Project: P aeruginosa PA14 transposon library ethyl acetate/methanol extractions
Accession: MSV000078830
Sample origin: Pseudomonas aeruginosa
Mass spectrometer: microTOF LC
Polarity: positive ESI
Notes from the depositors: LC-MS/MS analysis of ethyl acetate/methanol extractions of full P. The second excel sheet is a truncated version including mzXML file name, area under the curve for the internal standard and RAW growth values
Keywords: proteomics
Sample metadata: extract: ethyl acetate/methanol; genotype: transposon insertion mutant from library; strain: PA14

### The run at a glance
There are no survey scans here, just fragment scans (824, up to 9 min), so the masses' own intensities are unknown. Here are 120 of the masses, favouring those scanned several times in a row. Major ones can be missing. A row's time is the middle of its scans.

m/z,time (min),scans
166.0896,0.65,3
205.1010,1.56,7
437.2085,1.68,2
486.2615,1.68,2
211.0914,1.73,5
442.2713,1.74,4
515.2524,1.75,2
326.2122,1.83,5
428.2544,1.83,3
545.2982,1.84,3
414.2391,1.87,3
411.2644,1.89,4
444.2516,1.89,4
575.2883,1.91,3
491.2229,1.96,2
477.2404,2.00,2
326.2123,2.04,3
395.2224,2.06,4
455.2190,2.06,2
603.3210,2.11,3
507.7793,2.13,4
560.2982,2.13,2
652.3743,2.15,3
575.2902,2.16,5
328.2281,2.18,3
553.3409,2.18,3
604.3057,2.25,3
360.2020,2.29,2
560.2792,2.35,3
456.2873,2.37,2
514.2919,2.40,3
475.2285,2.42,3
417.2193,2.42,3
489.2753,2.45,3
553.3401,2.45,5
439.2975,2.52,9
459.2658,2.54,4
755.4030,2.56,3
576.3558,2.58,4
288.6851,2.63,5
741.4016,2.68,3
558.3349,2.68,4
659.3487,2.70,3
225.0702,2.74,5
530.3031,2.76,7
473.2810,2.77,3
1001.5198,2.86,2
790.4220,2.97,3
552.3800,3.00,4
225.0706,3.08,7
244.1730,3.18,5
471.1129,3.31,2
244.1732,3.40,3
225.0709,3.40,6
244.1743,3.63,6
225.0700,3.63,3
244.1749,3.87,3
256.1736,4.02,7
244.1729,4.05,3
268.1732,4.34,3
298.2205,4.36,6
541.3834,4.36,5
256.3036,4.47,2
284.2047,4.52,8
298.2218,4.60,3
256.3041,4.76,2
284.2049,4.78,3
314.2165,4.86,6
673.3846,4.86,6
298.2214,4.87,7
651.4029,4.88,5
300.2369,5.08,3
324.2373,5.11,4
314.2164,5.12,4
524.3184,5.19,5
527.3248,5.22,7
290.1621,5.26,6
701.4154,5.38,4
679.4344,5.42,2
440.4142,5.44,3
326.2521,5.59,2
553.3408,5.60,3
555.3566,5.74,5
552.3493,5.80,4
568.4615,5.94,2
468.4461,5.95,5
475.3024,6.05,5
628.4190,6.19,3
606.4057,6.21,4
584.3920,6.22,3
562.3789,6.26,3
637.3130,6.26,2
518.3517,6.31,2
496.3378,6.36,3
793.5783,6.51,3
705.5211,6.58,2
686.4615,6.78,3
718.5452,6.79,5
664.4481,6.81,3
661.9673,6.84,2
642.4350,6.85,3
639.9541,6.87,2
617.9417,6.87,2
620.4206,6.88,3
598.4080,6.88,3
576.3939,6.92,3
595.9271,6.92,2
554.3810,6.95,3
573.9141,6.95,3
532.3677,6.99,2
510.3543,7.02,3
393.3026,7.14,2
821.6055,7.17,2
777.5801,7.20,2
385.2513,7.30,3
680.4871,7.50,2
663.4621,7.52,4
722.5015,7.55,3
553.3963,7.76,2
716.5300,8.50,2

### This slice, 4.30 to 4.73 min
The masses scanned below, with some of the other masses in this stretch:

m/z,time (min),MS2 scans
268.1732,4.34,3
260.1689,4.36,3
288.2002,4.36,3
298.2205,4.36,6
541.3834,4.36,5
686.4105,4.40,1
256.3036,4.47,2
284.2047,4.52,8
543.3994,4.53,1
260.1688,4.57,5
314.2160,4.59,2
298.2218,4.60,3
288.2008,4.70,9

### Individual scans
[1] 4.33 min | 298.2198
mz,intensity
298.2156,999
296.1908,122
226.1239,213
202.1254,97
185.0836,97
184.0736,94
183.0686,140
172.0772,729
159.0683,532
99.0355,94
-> C20H28NO+; most likely C20H27NO as [M+H]+. No structure assigned. This scan alone may not settle the call.
Structure candidates for C20H27NO [M+H]+, most likely first:
2-[(Z)-undec-4-enyl]-1H-quinolin-4-one, CCCCCCC=CCCCc1cc(=O)c2ccccc2[nH]1, p=0.21
2-undec-3-enyl-1H-quinolin-4-one, CCCCCCCC=CCCc1cc(=O)c2ccccc2[nH]1, p=0.03
something else, p=0.76
Assigned peaks:
172.0772: C11H10NO+
226.1239: C15H16NO+ loss of C5H12
298.2156: precursor

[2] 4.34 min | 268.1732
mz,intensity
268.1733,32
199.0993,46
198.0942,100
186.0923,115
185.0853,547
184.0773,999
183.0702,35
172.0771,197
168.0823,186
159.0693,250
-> C18H22NO+; most likely C18H21NO as [M+H]+. No structure assigned.
Structure candidates for C18H21NO [M+H]+, most likely first:
2-nona-3,6-dienyl-1H-quinolin-4-one, CCC=CCC=CCCc1cc(=O)c2ccccc2[nH]1, p=0.12
CCCC(C)=C1CC1c1[nH]c2ccccc2c(=O)c1C, p=0.08
CCCCC=C1CC1c1[nH]c2ccccc2c(=O)c1C, p=0.06
something else, p=0.74
Assigned peaks:
168.0823: C12H10N+
172.0771: C11H10NO+ loss of C7H12
184.0773: C12H10NO+ loss of C6H12
186.0923: C12H12NO+ loss of C6H10

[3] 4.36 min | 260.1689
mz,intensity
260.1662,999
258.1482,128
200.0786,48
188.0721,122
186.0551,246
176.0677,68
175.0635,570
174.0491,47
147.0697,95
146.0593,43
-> C16H22NO2+; most likely C16H21NO2 as [M+H]+. No structure assigned.
Structure candidates for C16H21NO2 [M+H]+, most likely first:
2-heptyl-3-hydroxy-4(1H)-Quinolone, CCCCCCCc1nc2ccccc2c(O)c1O, p=0.24
something else, p=0.76
Assigned peaks:
146.0593: C9H8NO+
188.0721: C11H10NO2+ loss of C5H12
260.1662: precursor

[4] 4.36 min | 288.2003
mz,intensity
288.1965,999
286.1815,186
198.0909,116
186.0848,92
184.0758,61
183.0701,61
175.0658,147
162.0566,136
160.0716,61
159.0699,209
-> Composition C18H26NO2+; not identified further.

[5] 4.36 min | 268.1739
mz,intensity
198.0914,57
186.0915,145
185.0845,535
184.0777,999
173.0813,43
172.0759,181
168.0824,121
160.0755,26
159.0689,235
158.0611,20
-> C18H22NO+; most likely C18H21NO as [M+H]+. No structure assigned.
Structure candidates for C18H21NO [M+H]+, most likely first:
2-nona-3,6-dienyl-1H-quinolin-4-one, CCC=CCC=CCCc1cc(=O)c2ccccc2[nH]1, p=0.12
CCCC(C)=C1CC1c1[nH]c2ccccc2c(=O)c1C, p=0.08
CCCCC=C1CC1c1[nH]c2ccccc2c(=O)c1C, p=0.06
something else, p=0.74
Assigned peaks:
168.0824: C12H10N+
172.0759: C11H10NO+ loss of C7H12
184.0777: C12H10NO+ loss of C6H12
186.0915: C12H12NO+ loss of C6H10
198.0914: C13H12NO+ loss of C5H10

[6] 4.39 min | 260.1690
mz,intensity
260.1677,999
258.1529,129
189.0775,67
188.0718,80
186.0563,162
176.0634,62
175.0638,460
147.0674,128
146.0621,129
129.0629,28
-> C16H22NO2+; most likely C16H21NO2 as [M+H]+. No structure assigned.
Structure candidates for C16H21NO2 [M+H]+, most likely first:
2-heptyl-3-hydroxy-4(1H)-Quinolone, CCCCCCCc1nc2ccccc2c(O)c1O, p=0.24
something else, p=0.76
Assigned peaks:
188.0718: C11H10NO2+ loss of C5H12

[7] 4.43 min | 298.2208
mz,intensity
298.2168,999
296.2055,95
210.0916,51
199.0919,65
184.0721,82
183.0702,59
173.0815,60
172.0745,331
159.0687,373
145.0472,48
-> Best ion formula, uncertain: C20H28NO+. This scan alone may not settle the call.
Assigned peaks:
172.0745: C11H10NO+
298.2168: precursor

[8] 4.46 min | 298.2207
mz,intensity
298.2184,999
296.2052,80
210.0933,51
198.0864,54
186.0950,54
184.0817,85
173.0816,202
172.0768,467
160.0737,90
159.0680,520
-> Best ion formula, uncertain: C20H28NO+. This scan alone may not settle the call.
Assigned peaks:
172.0768: C11H10NO+
298.2184: precursor

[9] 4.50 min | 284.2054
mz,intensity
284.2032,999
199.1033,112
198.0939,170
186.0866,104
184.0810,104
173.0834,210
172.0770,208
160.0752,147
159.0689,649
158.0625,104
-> C19H26NO+; most likely C19H25NO as [M+H]+. No structure assigned. Likely class: Quinolines and derivatives.
Structure candidates for C19H25NO [M+H]+, most likely first:
CCCCCCCC=CCc1cc(=O)c2ccccc2[nH]1 (in silico), p=0.10
something else, p=0.90
Assigned peaks:
160.0752: C10H10NO+
172.0770: C11H10NO+
284.2032: precursor

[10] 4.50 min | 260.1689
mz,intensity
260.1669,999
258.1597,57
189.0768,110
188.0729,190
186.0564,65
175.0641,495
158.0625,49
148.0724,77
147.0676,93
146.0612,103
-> C16H22NO2+; most likely C16H21NO2 as [M+H]+. No structure assigned.
Structure candidates for C16H21NO2 [M+H]+, most likely first:
2-heptyl-3-hydroxy-4(1H)-Quinolone, CCCCCCCc1nc2ccccc2c(O)c1O, p=0.24
something else, p=0.76
Assigned peaks:
146.0612: C9H8NO+

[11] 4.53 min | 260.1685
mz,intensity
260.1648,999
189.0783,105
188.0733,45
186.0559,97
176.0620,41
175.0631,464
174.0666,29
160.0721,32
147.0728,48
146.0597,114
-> C16H22NO2+; most likely C16H21NO2 as [M+H]+. No structure assigned.
Structure candidates for C16H21NO2 [M+H]+, most likely first:
2-heptyl-3-hydroxy-4(1H)-Quinolone, CCCCCCCc1nc2ccccc2c(O)c1O, p=0.38
something else, p=0.62
Assigned peaks:
146.0597: C9H8NO+
260.1648: precursor

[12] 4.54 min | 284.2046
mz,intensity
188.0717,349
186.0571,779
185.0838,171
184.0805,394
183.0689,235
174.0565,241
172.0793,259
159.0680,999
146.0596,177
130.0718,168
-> C19H26NO+; most likely C19H25NO as [M+H]+. No structure assigned. Some main peaks are unassigned, so the spectrum may be mixed.

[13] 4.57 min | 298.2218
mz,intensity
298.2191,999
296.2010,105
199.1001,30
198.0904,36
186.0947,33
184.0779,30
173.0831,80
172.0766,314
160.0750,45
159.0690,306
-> [M+H]+ of C20H27NO; a weak lead is CCCCCCCCC=CCc1cc(=O)c2ccccc2[nH]1 or something close to it. Likely class: Quinolines and derivatives.
Assigned peaks:
172.0766: C11H10NO+
198.0904: C13H12NO+
298.2191: precursor

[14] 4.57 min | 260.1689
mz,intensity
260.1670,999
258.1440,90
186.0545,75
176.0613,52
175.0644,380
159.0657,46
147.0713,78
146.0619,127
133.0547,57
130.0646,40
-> Likely calcium adduct ion: CaC15H26N+. This scan alone may not settle the call.

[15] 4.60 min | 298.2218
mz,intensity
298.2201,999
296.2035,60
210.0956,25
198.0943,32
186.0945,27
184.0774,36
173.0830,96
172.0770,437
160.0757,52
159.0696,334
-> [M+H]+ of C20H27NO; a weak lead is CCCCCCCCC=CCc1cc(=O)c2ccccc2[nH]1 or something close to it. Likely class: Quinolines and derivatives.
Assigned peaks:
172.0770: C11H10NO+
184.0774: C12H10NO+

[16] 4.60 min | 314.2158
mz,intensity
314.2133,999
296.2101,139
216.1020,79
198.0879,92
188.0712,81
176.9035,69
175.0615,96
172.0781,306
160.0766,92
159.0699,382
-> Best ion formula, uncertain: C20H28NO2+. This scan alone may not settle the call.

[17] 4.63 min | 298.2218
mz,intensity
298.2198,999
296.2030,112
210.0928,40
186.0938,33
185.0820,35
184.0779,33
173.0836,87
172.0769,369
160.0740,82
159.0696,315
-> [M+H]+ of C20H27NO; a weak lead is CCCCCCCCC=CCc1cc(=O)c2ccccc2[nH]1 or something close to it. Likely class: Quinolines and derivatives.
Assigned peaks:
172.0769: C11H10NO+
298.2198: precursor

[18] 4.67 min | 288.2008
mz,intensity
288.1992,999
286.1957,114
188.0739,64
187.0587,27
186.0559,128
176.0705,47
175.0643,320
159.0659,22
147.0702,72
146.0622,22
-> Composition C18H26NO2+; not identified further.

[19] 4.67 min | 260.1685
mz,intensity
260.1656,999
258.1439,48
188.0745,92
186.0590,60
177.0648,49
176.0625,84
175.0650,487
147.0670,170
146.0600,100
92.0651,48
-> Likely calcium adduct ion: CaC15H26N+. This scan alone may not settle the call.

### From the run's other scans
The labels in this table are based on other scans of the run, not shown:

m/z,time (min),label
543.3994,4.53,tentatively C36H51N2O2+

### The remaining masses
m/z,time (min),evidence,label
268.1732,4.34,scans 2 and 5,probably C18H21NO [M+H]+
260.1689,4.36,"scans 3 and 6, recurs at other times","probably C16H21NO2 [M+H]+ (perhaps background, or a peak's tail)"
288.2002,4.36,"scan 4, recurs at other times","probably C18H26NO2+ (perhaps background, or a peak's tail)"
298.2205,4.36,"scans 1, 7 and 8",probably C20H27NO [M+H]+
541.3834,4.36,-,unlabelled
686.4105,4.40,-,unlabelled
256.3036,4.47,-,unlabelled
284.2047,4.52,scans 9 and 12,probably C19H25NO [M+H]+
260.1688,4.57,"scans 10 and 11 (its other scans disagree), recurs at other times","probably C16H21NO2 [M+H]+ (perhaps background, or a peak's tail)"
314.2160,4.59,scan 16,tentatively C20H28NO2+
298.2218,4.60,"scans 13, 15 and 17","tentatively CCCCCCCCC=CCc1cc(=O)c2ccccc2[nH]1 or an isomer, C20H27NO [M+H]+"
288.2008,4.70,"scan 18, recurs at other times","probably C18H26NO2+ (perhaps background, or a peak's tail)"